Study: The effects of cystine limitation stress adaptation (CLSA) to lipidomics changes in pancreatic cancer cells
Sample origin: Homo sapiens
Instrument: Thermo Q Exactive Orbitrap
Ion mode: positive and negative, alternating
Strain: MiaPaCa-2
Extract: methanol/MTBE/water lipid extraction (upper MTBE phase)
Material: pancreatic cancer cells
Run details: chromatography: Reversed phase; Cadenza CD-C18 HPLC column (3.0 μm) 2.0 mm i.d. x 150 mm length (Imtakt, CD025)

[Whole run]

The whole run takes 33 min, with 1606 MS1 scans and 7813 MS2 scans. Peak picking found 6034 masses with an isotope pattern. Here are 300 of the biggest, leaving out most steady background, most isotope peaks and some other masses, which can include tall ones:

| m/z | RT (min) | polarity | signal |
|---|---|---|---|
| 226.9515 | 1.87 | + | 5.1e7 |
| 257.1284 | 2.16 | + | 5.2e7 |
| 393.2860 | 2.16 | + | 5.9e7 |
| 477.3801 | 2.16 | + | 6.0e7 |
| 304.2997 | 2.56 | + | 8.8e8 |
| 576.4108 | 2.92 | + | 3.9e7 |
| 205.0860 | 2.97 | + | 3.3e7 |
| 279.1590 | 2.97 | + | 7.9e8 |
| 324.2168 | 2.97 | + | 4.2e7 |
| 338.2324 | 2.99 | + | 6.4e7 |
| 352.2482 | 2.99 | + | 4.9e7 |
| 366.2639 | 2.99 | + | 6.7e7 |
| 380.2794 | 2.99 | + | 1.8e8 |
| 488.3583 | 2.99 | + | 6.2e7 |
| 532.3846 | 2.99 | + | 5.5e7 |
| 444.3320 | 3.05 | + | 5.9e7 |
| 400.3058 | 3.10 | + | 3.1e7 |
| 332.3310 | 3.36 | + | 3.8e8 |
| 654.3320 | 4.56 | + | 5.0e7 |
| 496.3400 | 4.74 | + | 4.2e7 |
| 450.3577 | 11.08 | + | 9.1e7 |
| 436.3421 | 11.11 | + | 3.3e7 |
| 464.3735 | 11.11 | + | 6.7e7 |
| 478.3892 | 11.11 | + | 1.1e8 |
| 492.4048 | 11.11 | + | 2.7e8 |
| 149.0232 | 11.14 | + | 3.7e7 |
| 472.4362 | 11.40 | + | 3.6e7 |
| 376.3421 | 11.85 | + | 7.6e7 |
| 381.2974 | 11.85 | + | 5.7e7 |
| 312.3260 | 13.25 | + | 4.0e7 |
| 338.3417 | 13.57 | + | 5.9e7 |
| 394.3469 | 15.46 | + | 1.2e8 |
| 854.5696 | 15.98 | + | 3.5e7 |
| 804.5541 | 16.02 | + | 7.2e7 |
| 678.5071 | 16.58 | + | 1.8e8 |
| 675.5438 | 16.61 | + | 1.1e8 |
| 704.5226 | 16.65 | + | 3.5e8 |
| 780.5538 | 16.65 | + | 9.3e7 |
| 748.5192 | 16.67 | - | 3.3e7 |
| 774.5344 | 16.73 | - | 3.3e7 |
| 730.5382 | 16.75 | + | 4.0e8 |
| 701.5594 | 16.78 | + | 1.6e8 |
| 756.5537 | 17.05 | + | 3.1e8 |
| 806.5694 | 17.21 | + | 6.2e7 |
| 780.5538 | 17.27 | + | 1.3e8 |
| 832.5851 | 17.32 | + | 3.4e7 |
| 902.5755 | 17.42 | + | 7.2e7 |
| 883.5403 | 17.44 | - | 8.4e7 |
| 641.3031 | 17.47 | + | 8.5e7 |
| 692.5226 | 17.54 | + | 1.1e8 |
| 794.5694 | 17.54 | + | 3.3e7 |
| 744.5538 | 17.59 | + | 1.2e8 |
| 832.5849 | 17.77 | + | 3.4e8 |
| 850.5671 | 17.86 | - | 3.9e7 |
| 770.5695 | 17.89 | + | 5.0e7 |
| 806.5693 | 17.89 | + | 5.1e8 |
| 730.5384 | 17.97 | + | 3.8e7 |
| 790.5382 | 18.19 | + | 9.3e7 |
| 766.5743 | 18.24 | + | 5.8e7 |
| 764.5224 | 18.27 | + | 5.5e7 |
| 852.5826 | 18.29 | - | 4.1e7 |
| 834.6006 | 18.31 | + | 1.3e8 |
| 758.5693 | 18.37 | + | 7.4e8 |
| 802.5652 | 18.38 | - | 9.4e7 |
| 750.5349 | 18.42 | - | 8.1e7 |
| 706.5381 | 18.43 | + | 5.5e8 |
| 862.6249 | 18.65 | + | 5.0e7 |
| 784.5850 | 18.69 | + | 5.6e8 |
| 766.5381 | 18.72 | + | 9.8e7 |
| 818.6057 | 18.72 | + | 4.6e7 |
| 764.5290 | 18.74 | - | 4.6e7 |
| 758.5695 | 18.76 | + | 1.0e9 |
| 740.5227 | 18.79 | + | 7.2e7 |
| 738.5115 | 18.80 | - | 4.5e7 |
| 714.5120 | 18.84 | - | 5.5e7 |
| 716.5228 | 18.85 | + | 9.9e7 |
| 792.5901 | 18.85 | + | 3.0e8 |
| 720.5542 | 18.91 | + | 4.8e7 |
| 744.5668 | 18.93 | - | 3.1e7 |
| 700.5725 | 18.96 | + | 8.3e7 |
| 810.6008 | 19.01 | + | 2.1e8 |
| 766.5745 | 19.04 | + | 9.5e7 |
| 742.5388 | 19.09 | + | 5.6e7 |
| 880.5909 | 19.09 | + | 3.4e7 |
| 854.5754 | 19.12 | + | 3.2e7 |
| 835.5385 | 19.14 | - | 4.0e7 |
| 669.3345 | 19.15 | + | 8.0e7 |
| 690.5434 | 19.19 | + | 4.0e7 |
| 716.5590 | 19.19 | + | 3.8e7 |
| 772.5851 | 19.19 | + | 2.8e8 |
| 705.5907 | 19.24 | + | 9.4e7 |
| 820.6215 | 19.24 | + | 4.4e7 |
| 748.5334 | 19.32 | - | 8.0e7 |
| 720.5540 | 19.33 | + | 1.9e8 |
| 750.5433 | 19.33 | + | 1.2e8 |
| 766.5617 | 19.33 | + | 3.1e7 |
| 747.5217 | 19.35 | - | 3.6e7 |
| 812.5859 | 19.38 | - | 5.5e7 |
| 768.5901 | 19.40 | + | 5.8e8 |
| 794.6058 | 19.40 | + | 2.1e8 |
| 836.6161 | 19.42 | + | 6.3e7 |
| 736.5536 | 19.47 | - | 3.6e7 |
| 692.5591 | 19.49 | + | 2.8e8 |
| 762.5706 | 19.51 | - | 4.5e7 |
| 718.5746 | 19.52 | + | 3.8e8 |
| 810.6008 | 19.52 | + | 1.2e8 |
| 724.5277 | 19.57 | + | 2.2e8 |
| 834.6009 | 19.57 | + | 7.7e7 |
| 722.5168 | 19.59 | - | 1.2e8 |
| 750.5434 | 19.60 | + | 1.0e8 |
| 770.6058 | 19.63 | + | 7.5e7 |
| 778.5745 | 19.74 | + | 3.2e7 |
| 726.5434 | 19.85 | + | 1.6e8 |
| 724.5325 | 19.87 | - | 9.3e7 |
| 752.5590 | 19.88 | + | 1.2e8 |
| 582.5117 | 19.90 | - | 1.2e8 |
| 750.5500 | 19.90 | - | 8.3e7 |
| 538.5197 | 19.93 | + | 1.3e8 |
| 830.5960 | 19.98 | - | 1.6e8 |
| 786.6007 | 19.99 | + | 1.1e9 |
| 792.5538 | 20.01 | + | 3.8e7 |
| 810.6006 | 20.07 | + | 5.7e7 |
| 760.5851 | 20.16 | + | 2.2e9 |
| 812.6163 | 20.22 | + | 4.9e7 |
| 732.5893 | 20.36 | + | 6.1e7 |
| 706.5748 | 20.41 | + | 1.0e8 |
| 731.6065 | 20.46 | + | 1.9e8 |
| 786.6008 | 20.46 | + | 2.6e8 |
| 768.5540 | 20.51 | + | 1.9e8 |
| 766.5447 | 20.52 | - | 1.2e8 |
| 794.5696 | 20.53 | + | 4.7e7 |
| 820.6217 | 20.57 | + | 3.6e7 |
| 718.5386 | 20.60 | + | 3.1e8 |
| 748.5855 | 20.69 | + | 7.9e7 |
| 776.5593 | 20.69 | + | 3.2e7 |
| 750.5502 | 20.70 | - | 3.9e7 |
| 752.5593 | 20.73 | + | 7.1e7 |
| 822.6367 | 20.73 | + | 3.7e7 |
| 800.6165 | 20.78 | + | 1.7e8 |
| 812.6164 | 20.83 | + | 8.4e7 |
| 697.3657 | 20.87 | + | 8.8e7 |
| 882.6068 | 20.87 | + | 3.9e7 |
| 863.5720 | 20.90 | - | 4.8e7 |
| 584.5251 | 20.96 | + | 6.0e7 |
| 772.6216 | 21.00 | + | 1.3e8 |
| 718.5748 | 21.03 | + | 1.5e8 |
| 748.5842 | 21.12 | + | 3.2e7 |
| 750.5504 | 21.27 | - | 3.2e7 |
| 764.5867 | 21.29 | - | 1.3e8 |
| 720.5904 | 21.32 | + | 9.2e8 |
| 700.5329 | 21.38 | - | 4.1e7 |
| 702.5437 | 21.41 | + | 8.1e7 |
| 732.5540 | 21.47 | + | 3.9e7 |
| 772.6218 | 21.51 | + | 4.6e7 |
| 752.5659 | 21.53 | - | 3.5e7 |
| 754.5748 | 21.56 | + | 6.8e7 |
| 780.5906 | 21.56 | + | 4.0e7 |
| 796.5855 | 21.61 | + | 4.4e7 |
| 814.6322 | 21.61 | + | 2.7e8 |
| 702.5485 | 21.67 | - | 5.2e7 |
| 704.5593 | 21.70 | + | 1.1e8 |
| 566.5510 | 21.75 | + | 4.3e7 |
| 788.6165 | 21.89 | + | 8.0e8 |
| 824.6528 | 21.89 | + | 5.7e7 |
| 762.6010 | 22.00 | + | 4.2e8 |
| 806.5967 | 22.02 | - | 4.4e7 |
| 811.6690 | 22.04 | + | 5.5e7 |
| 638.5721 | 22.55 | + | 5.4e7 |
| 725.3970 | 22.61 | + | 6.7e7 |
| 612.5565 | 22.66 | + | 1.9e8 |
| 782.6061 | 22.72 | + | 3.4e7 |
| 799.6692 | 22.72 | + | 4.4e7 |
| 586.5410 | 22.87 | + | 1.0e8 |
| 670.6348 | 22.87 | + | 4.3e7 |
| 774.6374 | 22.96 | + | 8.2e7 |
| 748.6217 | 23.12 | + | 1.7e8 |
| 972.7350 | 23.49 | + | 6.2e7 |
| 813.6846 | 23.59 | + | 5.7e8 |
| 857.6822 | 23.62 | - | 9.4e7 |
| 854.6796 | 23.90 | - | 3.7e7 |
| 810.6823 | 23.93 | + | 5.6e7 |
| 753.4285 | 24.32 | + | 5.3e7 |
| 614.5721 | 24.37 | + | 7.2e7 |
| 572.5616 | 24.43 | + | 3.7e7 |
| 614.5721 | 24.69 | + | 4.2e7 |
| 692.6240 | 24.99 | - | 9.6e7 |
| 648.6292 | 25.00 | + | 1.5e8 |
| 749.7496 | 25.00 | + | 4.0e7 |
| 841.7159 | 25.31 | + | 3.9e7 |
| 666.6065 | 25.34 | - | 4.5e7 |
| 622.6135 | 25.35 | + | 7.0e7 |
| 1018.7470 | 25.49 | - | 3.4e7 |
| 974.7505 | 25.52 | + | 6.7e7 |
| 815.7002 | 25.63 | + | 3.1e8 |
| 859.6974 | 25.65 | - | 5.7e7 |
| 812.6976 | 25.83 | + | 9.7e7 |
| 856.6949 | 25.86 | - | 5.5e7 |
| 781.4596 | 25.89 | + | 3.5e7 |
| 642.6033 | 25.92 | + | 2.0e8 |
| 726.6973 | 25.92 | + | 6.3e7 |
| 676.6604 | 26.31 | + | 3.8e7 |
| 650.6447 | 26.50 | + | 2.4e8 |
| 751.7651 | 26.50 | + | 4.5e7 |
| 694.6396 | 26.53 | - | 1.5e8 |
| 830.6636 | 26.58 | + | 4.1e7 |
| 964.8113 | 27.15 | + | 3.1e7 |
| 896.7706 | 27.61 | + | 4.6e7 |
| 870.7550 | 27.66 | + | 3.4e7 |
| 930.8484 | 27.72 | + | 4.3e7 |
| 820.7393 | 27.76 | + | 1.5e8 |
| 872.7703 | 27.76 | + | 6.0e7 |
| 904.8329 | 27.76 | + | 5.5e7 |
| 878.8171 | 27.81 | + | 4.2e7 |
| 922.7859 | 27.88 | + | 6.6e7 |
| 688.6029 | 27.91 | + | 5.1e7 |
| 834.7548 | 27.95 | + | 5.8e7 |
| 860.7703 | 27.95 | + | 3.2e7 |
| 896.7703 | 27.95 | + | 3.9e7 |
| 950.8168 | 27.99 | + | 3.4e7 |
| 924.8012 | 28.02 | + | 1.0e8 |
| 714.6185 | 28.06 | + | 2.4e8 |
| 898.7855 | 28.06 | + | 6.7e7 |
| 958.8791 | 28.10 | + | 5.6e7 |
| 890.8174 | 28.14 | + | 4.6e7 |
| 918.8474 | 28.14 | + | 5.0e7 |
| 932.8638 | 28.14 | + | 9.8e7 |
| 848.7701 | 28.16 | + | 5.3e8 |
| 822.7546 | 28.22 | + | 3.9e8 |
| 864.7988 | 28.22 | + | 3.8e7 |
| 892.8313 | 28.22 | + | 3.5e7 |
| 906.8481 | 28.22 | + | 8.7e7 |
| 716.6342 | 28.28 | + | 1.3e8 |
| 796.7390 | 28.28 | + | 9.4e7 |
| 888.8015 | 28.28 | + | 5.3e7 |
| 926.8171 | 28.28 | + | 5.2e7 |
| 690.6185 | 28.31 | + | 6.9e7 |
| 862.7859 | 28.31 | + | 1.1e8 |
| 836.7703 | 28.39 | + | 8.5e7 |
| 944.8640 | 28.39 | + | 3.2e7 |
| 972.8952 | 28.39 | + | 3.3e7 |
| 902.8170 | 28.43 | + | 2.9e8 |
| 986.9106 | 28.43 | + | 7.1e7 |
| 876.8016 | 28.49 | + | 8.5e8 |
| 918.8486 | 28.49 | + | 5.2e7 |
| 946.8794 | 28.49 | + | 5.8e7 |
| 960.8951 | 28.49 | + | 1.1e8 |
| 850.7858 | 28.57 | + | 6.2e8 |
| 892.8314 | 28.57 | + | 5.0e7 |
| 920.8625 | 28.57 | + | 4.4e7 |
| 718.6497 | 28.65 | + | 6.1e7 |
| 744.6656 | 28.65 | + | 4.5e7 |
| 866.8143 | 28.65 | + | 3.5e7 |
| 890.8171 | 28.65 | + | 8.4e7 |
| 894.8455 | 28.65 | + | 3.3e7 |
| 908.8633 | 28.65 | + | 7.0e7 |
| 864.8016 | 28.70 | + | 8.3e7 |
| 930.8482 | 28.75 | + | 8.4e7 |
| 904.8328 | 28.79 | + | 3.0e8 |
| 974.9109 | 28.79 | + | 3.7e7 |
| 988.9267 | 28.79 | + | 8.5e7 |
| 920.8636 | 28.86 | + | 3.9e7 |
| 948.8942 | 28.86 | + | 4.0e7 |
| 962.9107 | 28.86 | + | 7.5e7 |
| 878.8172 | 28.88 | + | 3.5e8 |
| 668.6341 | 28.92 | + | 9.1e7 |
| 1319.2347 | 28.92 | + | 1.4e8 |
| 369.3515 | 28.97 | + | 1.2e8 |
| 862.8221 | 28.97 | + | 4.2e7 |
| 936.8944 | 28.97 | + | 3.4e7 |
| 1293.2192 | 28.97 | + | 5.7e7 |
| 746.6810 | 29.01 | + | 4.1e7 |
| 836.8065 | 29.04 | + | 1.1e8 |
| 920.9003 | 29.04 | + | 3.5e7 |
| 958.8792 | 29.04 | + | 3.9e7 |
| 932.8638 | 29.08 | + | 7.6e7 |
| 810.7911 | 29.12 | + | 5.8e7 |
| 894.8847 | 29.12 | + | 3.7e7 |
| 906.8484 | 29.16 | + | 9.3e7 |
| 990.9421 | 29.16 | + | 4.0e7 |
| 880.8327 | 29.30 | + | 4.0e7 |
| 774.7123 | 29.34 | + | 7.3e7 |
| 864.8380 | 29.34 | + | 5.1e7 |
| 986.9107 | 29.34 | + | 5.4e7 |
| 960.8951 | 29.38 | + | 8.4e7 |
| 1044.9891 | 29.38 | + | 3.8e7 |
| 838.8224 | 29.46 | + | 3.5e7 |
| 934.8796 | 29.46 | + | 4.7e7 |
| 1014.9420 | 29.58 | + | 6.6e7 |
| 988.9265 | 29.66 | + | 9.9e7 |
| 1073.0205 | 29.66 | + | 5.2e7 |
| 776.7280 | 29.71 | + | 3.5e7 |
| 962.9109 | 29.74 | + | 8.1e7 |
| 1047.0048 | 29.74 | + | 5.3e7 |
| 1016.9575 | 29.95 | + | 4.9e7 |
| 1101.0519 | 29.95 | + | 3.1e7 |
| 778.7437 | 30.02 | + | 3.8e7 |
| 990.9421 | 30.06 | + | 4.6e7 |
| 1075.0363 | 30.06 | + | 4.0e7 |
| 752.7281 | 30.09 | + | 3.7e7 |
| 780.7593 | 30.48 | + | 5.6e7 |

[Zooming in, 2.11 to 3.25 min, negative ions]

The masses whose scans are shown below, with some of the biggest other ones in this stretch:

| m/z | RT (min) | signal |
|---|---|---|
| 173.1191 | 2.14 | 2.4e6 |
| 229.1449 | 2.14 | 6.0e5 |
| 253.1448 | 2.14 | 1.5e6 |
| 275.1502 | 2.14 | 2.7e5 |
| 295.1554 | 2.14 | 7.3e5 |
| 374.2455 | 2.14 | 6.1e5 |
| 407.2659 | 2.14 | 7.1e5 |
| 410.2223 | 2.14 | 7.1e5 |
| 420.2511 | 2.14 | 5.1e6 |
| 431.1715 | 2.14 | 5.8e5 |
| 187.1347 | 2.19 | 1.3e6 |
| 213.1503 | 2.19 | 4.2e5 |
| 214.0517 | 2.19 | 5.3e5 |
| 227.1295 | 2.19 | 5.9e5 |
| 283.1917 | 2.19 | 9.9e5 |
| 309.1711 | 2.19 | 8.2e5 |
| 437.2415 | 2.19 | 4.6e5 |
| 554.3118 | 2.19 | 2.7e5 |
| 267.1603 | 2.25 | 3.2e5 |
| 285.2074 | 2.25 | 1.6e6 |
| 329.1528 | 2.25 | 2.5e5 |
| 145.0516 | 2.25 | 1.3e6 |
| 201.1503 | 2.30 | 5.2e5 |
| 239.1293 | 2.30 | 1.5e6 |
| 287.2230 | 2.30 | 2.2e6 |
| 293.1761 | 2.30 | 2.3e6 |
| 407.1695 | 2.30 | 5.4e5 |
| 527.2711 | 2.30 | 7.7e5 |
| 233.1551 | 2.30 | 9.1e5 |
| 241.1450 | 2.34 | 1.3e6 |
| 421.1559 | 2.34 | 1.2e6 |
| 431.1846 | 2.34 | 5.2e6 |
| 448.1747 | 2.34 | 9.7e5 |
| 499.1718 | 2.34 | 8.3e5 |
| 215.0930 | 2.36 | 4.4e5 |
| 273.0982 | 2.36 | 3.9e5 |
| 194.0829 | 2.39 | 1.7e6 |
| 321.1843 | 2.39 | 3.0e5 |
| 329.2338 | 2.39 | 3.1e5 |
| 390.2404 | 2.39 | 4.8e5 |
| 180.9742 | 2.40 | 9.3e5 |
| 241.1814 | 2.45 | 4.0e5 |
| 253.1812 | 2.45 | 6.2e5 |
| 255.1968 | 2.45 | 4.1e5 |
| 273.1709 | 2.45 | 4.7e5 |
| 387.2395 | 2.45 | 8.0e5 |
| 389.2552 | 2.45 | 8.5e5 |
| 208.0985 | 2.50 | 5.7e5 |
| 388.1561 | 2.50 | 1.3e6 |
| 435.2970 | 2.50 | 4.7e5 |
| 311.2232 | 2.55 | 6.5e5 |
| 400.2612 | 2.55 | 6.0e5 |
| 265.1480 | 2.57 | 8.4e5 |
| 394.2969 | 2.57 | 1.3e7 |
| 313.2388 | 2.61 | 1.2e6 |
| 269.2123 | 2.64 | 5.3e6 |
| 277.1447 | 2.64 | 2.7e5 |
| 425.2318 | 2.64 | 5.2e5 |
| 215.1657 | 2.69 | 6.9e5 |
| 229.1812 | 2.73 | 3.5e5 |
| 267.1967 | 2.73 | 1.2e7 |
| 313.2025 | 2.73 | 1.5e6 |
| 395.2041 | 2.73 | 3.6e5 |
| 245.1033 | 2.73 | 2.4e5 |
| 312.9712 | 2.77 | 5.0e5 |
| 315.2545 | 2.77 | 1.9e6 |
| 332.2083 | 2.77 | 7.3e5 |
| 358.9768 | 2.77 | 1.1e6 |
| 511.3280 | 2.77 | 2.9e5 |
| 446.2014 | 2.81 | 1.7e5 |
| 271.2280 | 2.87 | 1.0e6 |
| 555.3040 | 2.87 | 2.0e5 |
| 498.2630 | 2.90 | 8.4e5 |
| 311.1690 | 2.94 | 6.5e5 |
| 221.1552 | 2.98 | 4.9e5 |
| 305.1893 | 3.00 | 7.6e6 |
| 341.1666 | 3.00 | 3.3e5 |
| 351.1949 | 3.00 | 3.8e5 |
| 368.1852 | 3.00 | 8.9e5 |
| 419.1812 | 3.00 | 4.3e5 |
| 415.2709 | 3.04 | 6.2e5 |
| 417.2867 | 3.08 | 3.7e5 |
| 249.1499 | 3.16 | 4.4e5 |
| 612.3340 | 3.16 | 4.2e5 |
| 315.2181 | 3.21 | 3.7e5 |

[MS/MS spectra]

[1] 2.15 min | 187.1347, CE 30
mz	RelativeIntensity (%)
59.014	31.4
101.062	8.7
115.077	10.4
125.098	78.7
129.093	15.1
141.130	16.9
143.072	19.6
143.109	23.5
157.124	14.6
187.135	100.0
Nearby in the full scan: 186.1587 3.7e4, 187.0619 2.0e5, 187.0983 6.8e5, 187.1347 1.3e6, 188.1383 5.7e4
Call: Ion formula C10H19O3-; adduct and structure open.
Assigned peaks: m/z 59.014 C2H3O2-; m/z 101.062 C5H9O2- (C5H10O lost); m/z 115.077 C6H11O2- (C4H8O lost); m/z 125.098 C8H13O- (C2H6O2 lost); m/z 129.093 C7H13O2- (C3H6O lost); m/z 141.130 C9H17O- (CH2O2 lost); m/z 143.072 C7H11O3- (C3H8 lost); m/z 143.109 C8H15O2- (C2H4O lost); m/z 157.124 C9H17O2- (CH2O lost); m/z 187.135 C10H19O3- precursor

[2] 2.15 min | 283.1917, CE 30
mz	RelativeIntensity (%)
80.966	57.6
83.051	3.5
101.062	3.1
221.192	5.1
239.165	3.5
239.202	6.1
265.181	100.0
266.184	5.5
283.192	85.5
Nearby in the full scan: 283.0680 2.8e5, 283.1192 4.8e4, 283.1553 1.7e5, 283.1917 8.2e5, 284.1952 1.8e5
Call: Ion C16H27O4-, likely [M-H]- of C16H28O4; structure open.
Assigned peaks: m/z 221.192 C15H25O- (CH2O3 lost); m/z 239.202 C15H27O2- (CO2 lost); m/z 265.181 C16H25O3- (H2O lost); m/z 283.192 C16H27O4- precursor

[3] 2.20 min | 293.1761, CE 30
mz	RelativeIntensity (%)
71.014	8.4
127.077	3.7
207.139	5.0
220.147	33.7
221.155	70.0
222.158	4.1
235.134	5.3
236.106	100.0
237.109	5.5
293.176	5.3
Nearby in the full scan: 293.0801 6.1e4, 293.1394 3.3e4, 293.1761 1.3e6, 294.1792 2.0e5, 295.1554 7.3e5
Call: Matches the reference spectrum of 6-Gingerol. Formula C17H26O4, ion [M-H]-, structure CCCCCC(O)CC(=O)CCc1ccc(O)c(OC)c1. Could also be Embelin (CCCCCCCC=CCCc1c(O)c(O)cc(O)c1O).
Assigned peaks: m/z 71.014 C3H3O2-; m/z 127.077 C7H11O2-; m/z 207.139 C13H19O2- (C4H6O2 lost); m/z 220.147 C14H20O2-•; m/z 221.155 C14H21O2- (C3H4O2 lost); m/z 235.134 C14H19O3- (C3H6O lost); m/z 236.106 C13H16O4-•; m/z 293.176 C17H25O4- precursor

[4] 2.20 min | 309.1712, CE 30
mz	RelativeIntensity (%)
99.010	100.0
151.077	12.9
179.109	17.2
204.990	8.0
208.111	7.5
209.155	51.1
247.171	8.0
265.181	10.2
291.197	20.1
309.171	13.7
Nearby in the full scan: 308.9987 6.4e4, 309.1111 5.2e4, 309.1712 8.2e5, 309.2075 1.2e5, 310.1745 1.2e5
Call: Ion formula C17H25O5-; adduct and structure open.
Assigned peaks: m/z 99.010 C4H3O3-; m/z 151.077 C9H11O2-; m/z 179.109 C11H15O2-; m/z 209.155 C13H21O2-; m/z 247.171 C16H23O2- (CH2O3 lost); m/z 265.181 C16H25O3- (CO2 lost); m/z 309.171 C17H25O5- precursor

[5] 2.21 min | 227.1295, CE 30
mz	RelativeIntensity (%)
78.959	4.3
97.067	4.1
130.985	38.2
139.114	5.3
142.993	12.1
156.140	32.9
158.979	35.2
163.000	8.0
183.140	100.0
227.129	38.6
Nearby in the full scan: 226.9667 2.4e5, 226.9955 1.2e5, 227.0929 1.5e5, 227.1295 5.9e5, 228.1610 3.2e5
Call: Best ion formula, uncertain: C12H19O4-. The spectrum may be mixed.

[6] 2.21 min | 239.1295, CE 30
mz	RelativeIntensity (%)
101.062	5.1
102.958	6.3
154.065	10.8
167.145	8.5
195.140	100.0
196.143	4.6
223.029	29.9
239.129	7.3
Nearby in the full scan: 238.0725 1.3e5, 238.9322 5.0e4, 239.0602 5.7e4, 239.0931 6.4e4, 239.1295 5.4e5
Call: Best ion formula, uncertain: C13H19O4-. Another ion of the same compound would help confirm this.
Assigned peaks: m/z 101.062 C5H9O2-; m/z 154.065 C8H10O3-•; m/z 167.145 C11H19O- (C2O3 lost); m/z 195.140 C12H19O2- (CO2 lost); m/z 239.129 C13H19O4- precursor

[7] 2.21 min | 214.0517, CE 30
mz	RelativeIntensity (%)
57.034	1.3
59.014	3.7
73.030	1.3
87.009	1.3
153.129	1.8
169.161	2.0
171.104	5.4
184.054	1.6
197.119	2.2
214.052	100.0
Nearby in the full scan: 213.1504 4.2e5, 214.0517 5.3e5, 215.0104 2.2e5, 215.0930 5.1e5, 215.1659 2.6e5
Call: By mass alone: 73.030 C3H5O2-, 59.014 C2H3O2-, 57.034 C3H5O-.

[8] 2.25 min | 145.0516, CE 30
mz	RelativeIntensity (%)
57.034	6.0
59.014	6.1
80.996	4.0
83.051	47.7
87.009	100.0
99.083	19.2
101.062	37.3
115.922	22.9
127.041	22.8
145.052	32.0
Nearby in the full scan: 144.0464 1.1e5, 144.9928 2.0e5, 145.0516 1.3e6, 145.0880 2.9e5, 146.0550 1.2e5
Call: Best ion formula, uncertain: C6H9O4-.
Assigned peaks: m/z 57.034 C3H5O- (C3H4O3 lost); m/z 59.014 C2H3O2- (C4H6O2 lost); m/z 83.051 C5H7O- (CH2O3 lost); m/z 87.009 C3H3O3- (C3H6O lost); m/z 101.062 C5H9O2- (CO2 lost); m/z 127.041 C6H7O3- (H2O lost); m/z 145.052 C6H9O4- precursor

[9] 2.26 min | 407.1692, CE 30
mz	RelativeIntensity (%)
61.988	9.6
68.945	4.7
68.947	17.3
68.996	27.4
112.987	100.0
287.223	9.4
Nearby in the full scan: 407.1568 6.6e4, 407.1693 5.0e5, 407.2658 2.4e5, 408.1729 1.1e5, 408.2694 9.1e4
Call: Comes out with scan 3, and the two masses fit one molecule, C17H26O4, as [M-H]- there and [M+CF3COO]- here. So this ion is probably C19H26F3O6-.

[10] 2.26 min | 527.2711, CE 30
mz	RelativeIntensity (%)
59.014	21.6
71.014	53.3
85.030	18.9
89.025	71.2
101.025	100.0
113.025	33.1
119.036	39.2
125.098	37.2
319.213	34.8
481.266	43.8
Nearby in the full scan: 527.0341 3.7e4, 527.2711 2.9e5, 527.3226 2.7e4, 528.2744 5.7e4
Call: Ion formula C23H43O13-; adduct and structure open. Class: Fatty Acyls.
Assigned peaks: m/z 59.014 C2H3O2-; m/z 71.014 C3H3O2-; m/z 85.030 C4H5O2-; m/z 89.025 C3H5O3-; m/z 101.025 C4H5O3-; m/z 113.025 C5H5O3-; m/z 119.036 C4H7O4-; m/z 125.098 C8H13O-; m/z 319.213 C16H31O6-; m/z 481.266 C22H41O11- (CH2O2 lost)

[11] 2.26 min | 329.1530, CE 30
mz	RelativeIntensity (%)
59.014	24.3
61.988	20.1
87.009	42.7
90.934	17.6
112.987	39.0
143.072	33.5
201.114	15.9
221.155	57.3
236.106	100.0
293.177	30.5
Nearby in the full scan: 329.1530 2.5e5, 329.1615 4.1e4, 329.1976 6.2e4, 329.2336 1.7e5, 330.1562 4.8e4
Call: Elutes with scan 3, and the two masses fit one molecule, C17H26O4, as [M-H]- there and [M+Cl]- here. So this ion is probably C17H26ClO4-.
Assigned peaks: m/z 59.014 C2H3O2-; m/z 87.009 C3H3O3-; m/z 143.072 C7H11O3-; m/z 201.114 C10H17O4-; m/z 221.155 C14H21O2-; m/z 293.177 C17H25O4- (HCl lost)

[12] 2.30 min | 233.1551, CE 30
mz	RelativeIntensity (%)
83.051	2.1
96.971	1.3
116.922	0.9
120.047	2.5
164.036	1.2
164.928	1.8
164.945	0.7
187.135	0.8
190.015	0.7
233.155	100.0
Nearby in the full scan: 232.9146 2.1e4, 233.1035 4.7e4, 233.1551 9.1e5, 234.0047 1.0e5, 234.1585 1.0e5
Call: Best ion formula, uncertain: C15H21O2-. This scan alone may not settle the call.

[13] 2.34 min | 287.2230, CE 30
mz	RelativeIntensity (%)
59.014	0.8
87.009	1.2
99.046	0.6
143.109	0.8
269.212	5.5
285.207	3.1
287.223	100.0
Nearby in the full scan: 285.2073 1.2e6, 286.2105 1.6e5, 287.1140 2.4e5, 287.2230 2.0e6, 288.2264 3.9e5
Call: Ion C16H31O4-, likely [M-H]- of C16H32O4; structure open.
Candidates for C16H32O4 [M-H]-, with the chance of each: 6% 9,10-Dihydroxyhexadecanoic acid, CCCCCCC(O)C(O)CCCCCCCC(=O)O; 5% 9,16-dihydroxy-palmitic acid, O=C(O)CCCCCCCC(O)CCCCCCCO; 3% 8,16-dihydroxyhexadecanoic acid, O=C(O)CCCCCCC(O)CCCCCCCCO; 3% 10,16-dihydroxyhexadecanoic acid, O=C(O)CCCCCCCCC(O)CCCCCCO; 83% something else
Assigned peaks: m/z 59.014 C2H3O2-; m/z 87.009 C3H3O3-; m/z 99.046 C5H7O2-; m/z 143.109 C8H15O2-; m/z 269.212 C16H29O3- (H2O lost); m/z 287.223 C16H31O4- precursor

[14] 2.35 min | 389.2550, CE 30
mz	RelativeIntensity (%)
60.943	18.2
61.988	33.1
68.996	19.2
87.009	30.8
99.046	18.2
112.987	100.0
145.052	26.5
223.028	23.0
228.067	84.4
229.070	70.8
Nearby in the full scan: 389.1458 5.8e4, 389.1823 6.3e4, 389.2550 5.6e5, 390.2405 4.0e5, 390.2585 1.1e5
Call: Best ion formula, uncertain: C20H37O7-. Another ion of the same compound would help confirm this.

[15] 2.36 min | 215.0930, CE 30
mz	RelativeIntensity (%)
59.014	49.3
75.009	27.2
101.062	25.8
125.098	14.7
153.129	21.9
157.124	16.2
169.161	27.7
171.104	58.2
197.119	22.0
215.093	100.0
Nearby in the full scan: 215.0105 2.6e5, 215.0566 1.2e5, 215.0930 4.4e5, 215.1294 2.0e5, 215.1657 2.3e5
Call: Best ion formula, uncertain: C10H15O5-. The spectrum may be mixed.
Assigned peaks: m/z 59.014 C2H3O2-; m/z 75.009 C2H3O3-; m/z 101.062 C5H9O2-; m/z 125.098 C8H13O- (C2H2O4 lost); m/z 171.104 C9H15O3- (CO2 lost); m/z 215.093 C10H15O5- precursor

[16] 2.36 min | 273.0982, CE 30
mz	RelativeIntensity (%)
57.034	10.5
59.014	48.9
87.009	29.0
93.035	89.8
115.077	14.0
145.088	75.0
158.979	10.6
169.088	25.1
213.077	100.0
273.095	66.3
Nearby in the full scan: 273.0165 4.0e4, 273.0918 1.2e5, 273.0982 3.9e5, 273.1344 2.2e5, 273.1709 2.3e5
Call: Losses from the precursor: C2H4O2 to 213.077, C6H12O6 to 93.035. By mass alone: 169.088 C9H13O3-, 87.009 C3H3O3-, 59.014 C2H3O2-, 57.034 C3H5O-. The spectrum may be mixed.

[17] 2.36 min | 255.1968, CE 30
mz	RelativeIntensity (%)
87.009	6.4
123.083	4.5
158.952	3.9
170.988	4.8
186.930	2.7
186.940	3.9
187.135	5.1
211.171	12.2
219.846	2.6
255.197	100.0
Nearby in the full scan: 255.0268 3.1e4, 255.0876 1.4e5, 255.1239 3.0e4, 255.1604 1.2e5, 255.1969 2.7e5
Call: Losses from the precursor: C5H8 to 187.135. Tentative formulas, best first: C15H27O3-, score 0.83. The first would be C15H28O3 as [M-H]-. Under C15H27O3-: assigned ions: 211.171 C13H23O2-, 187.135 C10H19O3-, 87.009 C3H3O3-. The spectrum may be mixed.

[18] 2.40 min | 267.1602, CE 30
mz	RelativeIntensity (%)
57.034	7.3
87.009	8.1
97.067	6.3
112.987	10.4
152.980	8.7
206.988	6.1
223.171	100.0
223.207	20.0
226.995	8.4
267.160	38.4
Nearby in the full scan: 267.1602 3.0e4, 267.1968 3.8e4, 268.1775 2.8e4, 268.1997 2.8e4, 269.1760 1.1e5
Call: Ion formula C15H23O4-; adduct and structure open.
Assigned peaks: m/z 57.034 C3H5O-; m/z 87.009 C3H3O3-; m/z 97.067 C6H9O-; m/z 223.171 C14H23O2- (CO2 lost); m/z 267.160 C15H23O4- precursor

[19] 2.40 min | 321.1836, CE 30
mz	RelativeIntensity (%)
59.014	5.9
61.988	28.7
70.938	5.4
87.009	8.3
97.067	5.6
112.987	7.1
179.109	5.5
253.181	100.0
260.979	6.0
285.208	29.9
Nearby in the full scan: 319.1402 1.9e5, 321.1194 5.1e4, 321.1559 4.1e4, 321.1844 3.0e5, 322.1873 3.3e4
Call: Losses from the precursor: HCl to 285.208. By mass alone: 87.009 C3H3O3-, 59.014 C2H3O2-. Tentative formulas, best first: C15H30O5P-, score 0.11.

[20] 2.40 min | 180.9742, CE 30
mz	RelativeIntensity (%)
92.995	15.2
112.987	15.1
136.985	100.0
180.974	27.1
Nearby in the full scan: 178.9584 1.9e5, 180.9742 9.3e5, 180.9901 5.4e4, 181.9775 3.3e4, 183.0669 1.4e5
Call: Likely inorganic or metal-containing ion.

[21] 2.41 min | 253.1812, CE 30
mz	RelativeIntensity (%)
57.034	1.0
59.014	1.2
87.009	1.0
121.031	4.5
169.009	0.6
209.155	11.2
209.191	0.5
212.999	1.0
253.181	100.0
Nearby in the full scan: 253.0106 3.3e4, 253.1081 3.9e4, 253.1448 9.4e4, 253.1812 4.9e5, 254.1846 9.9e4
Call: Ion formula C15H25O3-; adduct and structure open.
Assigned peaks: m/z 57.034 C3H5O-; m/z 59.014 C2H3O2-; m/z 87.009 C3H3O3-; m/z 121.031 C7H5O2-; m/z 209.155 C13H21O2- (C2H4O lost); m/z 209.191 C14H25O- (CO2 lost); m/z 253.181 C15H25O3- precursor

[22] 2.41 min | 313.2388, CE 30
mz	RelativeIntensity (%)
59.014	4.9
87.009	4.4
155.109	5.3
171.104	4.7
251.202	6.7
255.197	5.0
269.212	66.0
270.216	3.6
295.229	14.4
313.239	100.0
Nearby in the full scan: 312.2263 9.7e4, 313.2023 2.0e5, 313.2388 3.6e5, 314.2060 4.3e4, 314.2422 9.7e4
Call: Ion C18H33O4-, likely [M-H]- of C18H34O4; structure open.
Assigned peaks: m/z 59.014 C2H3O2-; m/z 87.009 C3H3O3-; m/z 155.109 C9H15O2-; m/z 171.104 C9H15O3-; m/z 251.202 C16H27O2- (C2H6O2 lost); m/z 255.197 C15H27O3- (C3H6O lost); m/z 269.212 C16H29O3- (C2H4O lost); m/z 295.229 C18H31O3- (H2O lost); m/z 313.239 C18H33O4- precursor

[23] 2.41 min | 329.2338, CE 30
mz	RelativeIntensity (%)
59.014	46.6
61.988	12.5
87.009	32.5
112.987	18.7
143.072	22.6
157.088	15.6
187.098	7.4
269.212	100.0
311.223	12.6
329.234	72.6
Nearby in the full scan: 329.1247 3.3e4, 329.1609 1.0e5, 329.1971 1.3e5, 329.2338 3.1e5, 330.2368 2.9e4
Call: Best ion formula, uncertain: C18H33O5-.
Assigned peaks: m/z 59.014 C2H3O2-; m/z 87.009 C3H3O3-; m/z 143.072 C7H11O3-; m/z 157.088 C8H13O3-; m/z 187.098 C9H15O4-; m/z 269.212 C16H29O3- (C2H4O2 lost); m/z 311.223 C18H31O4- (H2O lost); m/z 329.234 C18H33O5- precursor

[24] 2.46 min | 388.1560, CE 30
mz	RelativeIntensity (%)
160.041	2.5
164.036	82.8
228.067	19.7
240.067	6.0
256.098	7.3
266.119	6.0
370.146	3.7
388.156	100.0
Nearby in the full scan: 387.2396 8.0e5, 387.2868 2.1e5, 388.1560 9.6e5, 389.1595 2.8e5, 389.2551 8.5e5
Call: Ion C24H22NO4-, likely [M-H]- of C24H23NO4; structure open.
Assigned peaks: m/z 164.036 C8H6NO3-; m/z 228.067 C13H10NO3-; m/z 240.067 C14H10NO3-; m/z 256.098 C15H14NO3-; m/z 266.119 C17H16NO2-; m/z 370.146 C24H20NO3- (H2O lost); m/z 388.156 C24H22NO4- precursor

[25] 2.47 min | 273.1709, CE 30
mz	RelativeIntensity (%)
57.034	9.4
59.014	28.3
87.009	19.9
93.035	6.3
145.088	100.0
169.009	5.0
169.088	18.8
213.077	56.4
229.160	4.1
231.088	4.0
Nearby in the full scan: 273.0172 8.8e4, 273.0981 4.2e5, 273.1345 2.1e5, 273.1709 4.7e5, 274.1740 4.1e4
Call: Ion formula C14H25O5-; adduct and structure open.
Assigned peaks: m/z 57.034 C3H5O-; m/z 59.014 C2H3O2-; m/z 87.009 C3H3O3-; m/z 93.035 C6H5O-; m/z 145.088 C7H13O3-; m/z 169.088 C9H13O3-

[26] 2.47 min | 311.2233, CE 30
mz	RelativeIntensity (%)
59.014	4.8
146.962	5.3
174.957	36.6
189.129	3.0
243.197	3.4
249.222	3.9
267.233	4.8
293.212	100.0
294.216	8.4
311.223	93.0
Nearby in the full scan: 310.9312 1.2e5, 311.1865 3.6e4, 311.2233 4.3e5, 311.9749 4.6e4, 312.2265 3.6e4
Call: Best ion formula, uncertain: C18H31O4-.
Assigned peaks: m/z 59.014 C2H3O2-; m/z 267.233 C17H31O2- (CO2 lost); m/z 293.212 C18H29O3- (H2O lost); m/z 311.223 C18H31O4- precursor

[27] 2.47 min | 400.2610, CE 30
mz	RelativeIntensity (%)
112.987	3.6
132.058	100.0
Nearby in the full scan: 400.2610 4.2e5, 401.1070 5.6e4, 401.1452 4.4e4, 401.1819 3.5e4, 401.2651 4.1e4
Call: Tentative formulas, best first: C23H34N3O3-, score 0.22; C21H39NO4P-, score 0.21.

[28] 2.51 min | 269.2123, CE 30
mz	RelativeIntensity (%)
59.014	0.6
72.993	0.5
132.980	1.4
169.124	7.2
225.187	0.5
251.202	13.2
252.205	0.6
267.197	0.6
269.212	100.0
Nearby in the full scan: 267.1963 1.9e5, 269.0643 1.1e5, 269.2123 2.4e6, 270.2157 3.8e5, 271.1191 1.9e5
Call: Ion formula C16H29O3-; adduct and structure open.
Assigned peaks: m/z 59.014 C2H3O2-; m/z 169.124 C10H17O2-; m/z 225.187 C14H25O2- (C2H4O lost); m/z 251.202 C16H27O2- (H2O lost); m/z 269.212 C16H29O3- precursor

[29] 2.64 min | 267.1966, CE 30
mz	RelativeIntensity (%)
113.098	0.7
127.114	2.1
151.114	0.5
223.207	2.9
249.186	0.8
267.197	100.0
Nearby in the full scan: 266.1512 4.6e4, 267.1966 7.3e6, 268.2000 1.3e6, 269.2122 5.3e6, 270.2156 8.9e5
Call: Ion C16H27O3-, likely [M-H]- of C16H28O3; structure open.
Assigned peaks: m/z 113.098 C7H13O-; m/z 127.114 C8H15O-; m/z 151.114 C10H15O-; m/z 223.207 C15H27O- (CO2 lost); m/z 249.186 C16H25O2- (H2O lost); m/z 267.197 C16H27O3- precursor

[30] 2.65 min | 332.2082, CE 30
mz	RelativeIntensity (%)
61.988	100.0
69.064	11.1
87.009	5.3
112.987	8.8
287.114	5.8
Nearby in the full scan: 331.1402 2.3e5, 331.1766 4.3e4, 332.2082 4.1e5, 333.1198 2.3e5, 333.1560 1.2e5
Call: Best ion formula, uncertain: C16H30NO6-.
Assigned peaks: m/z 87.009 C3H3O3-

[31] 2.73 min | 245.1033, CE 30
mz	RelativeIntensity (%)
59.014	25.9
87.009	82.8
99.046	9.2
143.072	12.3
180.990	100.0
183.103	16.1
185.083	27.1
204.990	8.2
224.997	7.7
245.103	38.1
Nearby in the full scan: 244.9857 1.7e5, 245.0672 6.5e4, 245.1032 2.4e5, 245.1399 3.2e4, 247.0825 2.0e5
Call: Ion formula C11H17O6-; adduct and structure open. Another ion of the same compound would help confirm this. The spectrum may be mixed.
Assigned peaks: m/z 59.014 C2H3O2-; m/z 87.009 C3H3O3-; m/z 99.046 C5H7O2-; m/z 143.072 C7H11O3-; m/z 183.103 C10H15O3- (CH2O3 lost); m/z 185.083 C9H13O4- (C2H4O2 lost); m/z 245.103 C11H17O6- precursor

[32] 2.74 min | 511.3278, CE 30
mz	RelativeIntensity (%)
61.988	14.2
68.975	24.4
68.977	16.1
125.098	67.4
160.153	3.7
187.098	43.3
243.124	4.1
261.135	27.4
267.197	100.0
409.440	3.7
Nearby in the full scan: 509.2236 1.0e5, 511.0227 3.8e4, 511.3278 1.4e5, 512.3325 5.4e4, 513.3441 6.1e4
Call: Best ion formula, uncertain: C28H47O8-.
Assigned peaks: m/z 125.098 C8H13O-; m/z 187.098 C9H15O4-; m/z 243.124 C12H19O5-; m/z 261.135 C12H21O6-; m/z 267.197 C16H27O3-

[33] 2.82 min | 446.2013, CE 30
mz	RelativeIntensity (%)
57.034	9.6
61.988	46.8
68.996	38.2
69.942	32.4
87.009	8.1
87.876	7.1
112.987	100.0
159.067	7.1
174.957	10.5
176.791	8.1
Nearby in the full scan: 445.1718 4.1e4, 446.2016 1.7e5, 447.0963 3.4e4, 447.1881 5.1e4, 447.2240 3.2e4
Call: Elutes with scan 30, and together they fit one molecule, C16H31NO6, as [M-H]- there and [M+CF3COO]- here. From this scan alone: By mass alone: 87.009 C3H3O3-, 57.034 C3H5O-.

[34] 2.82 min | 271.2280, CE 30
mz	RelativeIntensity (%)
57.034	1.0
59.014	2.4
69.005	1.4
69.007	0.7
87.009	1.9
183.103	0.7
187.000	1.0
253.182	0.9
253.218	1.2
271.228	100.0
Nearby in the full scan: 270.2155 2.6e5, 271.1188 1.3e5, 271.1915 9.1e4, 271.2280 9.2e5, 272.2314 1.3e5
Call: Ion formula C16H31O3-; adduct and structure open.
Assigned peaks: m/z 57.034 C3H5O-; m/z 59.014 C2H3O2-; m/z 87.009 C3H3O3-; m/z 253.218 C16H29O2- (H2O lost); m/z 271.228 C16H31O3- precursor

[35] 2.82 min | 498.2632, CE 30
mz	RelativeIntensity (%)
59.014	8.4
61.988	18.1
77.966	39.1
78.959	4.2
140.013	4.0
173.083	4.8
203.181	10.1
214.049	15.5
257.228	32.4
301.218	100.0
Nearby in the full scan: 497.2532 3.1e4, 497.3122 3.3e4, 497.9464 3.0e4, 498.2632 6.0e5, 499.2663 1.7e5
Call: [M-H]- of LPE 20:5, C25H42NO7P (rule-based lipid annotation).
Assigned peaks: m/z 59.014 C2H3O2-; m/z 78.959 O3P-; m/z 173.083 C8H13O4-; m/z 203.181 C15H23-; m/z 214.049 C5H13NO6P-; m/z 257.228 C19H29-; m/z 301.218 C20H29O2-

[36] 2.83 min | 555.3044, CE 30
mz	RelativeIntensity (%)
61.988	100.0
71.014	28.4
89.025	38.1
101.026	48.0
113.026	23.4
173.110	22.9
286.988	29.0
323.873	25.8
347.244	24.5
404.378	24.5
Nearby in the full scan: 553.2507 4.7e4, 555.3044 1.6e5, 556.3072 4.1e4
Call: By mass alone: 89.025 C3H5O3-, 71.014 C3H3O2-. Often a marker: 89.025 (lactate); isomers are possible.

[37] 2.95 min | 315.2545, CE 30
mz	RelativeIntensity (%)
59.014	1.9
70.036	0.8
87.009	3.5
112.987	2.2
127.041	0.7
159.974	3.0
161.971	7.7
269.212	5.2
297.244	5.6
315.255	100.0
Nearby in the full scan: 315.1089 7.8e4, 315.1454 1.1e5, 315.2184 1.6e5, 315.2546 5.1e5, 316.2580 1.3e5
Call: Best ion formula, uncertain: C18H35O4-.
Candidates for C18H36O4 [M-H]-, with the chance of each: 13% 9,18-dihydroxyoctadecanoic acid, O=C(O)CCCCCCCC(O)CCCCCCCCCO; 10% 10,18-dihydroxyoctadecanoic acid, O=C(O)CCCCCCCCC(O)CCCCCCCCO; 7% 12,18-dihydroxyoctadecanoate, O=C(O)CCCCCCCCCCC(O)CCCCCCO; 5% 9,10-Dihydroxystearic acid, CCCCCCCCC(O)C(O)CCCCCCCC(=O)O; 65% something else
Assigned peaks: m/z 59.014 C2H3O2-; m/z 87.009 C3H3O3-; m/z 127.041 C6H7O3-; m/z 269.212 C16H29O3- (C2H6O lost); m/z 297.244 C18H33O3- (H2O lost); m/z 315.255 C18H35O4- precursor

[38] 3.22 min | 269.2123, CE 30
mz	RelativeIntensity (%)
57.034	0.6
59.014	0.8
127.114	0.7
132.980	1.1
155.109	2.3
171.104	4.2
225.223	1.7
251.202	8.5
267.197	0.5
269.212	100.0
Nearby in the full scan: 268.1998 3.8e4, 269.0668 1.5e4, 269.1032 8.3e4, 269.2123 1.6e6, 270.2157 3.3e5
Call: Ion formula C16H29O3-; adduct and structure open.
Assigned peaks: m/z 57.034 C3H5O-; m/z 59.014 C2H3O2-; m/z 127.114 C8H15O-; m/z 155.109 C9H15O2-; m/z 171.104 C9H15O3- (C7H14 lost); m/z 225.223 C15H29O- (CO2 lost); m/z 251.202 C16H27O2- (H2O lost); m/z 269.212 C16H29O3- precursor

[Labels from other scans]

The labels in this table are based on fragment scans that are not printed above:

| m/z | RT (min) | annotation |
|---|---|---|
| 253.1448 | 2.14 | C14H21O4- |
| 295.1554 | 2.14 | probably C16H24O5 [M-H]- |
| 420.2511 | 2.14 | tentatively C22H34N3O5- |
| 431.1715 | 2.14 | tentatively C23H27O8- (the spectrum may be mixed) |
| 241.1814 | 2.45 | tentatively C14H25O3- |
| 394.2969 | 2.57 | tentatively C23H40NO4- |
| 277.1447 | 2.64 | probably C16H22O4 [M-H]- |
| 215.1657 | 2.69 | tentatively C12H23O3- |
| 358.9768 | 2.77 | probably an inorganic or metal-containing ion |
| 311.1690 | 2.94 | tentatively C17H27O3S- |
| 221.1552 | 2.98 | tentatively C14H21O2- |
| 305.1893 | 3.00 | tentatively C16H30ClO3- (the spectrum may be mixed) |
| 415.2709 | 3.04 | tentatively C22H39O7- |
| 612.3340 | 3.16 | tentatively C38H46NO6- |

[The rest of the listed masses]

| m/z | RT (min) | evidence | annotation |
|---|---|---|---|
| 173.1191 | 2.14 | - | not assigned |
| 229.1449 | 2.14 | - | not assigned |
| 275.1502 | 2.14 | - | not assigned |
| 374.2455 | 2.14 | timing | probably [M-H]- of the molecule that gives 420.2511 (tentatively C21H33N3O3) |
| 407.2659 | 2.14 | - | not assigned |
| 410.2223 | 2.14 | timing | probably [M+Cl]- of the molecule that gives 420.2511 (tentatively C21H33N3O3) |
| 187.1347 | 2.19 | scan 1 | C10H19O3- |
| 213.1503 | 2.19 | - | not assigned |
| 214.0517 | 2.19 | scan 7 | not assigned |
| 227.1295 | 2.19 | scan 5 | tentatively C12H19O4- (the spectrum may be mixed) |
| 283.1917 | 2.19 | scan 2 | probably C16H28O4 [M-H]- |
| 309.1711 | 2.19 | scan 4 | C17H25O5- |
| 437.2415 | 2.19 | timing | probably [M+NO3]- of the molecule that gives 420.2511 (tentatively C21H33N3O3) |
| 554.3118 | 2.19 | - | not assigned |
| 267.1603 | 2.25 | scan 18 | C15H23O4- |
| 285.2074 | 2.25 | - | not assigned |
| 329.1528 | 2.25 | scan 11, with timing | probably [M+Cl]- of the molecule that gives 293.1761 (putatively 6-Gingerol or an isomer) |
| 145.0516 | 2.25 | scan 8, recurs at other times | tentatively C6H9O4- (perhaps background, or a peak's tail) |
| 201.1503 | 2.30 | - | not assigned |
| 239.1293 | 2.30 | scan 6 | tentatively C13H19O4- |
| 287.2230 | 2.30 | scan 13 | probably C16H32O4 [M-H]- |
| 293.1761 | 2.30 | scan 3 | putatively 6-Gingerol or an isomer, C17H26O4 [M-H]- |
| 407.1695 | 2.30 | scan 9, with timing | probably [M+CF3COO]- of the molecule that gives 293.1761 (putatively 6-Gingerol or an isomer) |
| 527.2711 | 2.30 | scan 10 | C23H43O13- |
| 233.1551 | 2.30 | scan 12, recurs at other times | tentatively C15H21O2- (perhaps background, or a peak's tail) |
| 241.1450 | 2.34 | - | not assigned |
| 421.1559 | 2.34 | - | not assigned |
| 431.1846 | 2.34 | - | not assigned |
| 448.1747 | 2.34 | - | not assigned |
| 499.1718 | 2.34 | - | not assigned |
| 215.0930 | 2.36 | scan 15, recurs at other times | tentatively C10H15O5- (the spectrum may be mixed) (perhaps background, or a peak's tail) |
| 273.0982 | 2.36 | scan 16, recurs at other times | not assigned (perhaps background, or a peak's tail) |
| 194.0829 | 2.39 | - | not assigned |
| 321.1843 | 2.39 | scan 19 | not assigned |
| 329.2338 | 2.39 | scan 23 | tentatively C18H33O5- |
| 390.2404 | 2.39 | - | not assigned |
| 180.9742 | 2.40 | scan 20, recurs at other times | probably an inorganic or metal-containing ion (perhaps background, or a peak's tail) |
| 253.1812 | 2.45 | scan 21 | C15H25O3- |
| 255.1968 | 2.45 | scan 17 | not assigned |
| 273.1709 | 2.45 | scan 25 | C14H25O5- |
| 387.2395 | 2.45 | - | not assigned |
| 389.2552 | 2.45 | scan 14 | tentatively C20H37O7- |
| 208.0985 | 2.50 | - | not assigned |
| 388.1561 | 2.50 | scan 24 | probably C24H23NO4 [M-H]- |
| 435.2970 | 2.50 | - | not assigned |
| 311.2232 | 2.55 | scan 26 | tentatively C18H31O4- |
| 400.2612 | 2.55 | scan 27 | not assigned |
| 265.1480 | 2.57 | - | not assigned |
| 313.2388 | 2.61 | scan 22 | probably C18H34O4 [M-H]- |
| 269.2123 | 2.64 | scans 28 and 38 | C16H29O3- |
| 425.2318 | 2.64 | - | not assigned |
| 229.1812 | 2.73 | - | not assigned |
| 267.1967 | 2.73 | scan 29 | probably C16H28O3 [M-H]- |
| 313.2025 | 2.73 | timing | probably [M+HCOO]- of the molecule that gives 267.1967 (C16H28O3) |
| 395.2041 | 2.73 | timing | probably [M+NO3]- of the molecule that gives 332.2083 (tentatively C16H31NO6) |
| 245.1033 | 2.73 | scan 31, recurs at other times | probably C11H17O6- (the spectrum may be mixed) (perhaps background, or a peak's tail) |
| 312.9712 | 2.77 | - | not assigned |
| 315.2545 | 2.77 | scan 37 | tentatively C18H35O4- |
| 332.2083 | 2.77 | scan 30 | tentatively C16H30NO6-, which with 395.2041 and 446.2014 fits [M-H]- of C16H31NO6 |
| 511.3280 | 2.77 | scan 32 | tentatively C28H47O8- |
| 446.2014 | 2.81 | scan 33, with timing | probably [M+CF3COO]- of the molecule that gives 332.2083 (tentatively C16H31NO6) |
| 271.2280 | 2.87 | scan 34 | C16H31O3- |
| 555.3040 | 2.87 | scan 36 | not assigned |
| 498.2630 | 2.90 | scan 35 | LPE 20:5, C25H42NO7P [M-H]- |
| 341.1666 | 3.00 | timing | probably [M+Cl]- of the molecule that gives 305.1893 (tentatively C16H31ClO3) |
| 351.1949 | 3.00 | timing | probably [M+HCOO]- of the molecule that gives 305.1893 (tentatively C16H31ClO3) |
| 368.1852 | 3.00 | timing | probably [M+NO3]- of the molecule that gives 305.1893 (tentatively C16H31ClO3) |
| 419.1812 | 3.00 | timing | probably [M+CF3COO]- of the molecule that gives 305.1893 (tentatively C16H31ClO3) |
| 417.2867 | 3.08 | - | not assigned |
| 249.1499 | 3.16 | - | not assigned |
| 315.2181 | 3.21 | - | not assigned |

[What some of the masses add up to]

- At 2.14 min, 4 masses probably come from one molecule, C21H33N3O3: 420.2511 [M+HCOO]-, 374.2455 [M-H]-, 410.2223 [M+Cl]- and 437.2415 [M+NO3]-.
- At 2.30 min, 3 masses probably come from one molecule, putatively 6-Gingerol or an isomer (C17H26O4): 293.1761 [M-H]-, 329.1528 [M+Cl]- and 407.1695 [M+CF3COO]-.
- At 2.73 min, 2 masses probably come from one molecule, C16H28O3: 267.1967 [M-H]- and 313.2025 [M+HCOO]-.
- At 2.77 min, 3 masses probably come from one molecule, C16H31NO6: 332.2083 [M-H]-, 395.2041 [M+NO3]- and 446.2014 [M+CF3COO]-.
- At 3.00 min, 5 masses probably come from one molecule, C16H31ClO3: 305.1893 [M-H]-, 351.1949 [M+HCOO]-, 341.1666 [M+Cl]-, 368.1852 [M+NO3]- and 419.1812 [M+CF3COO]-.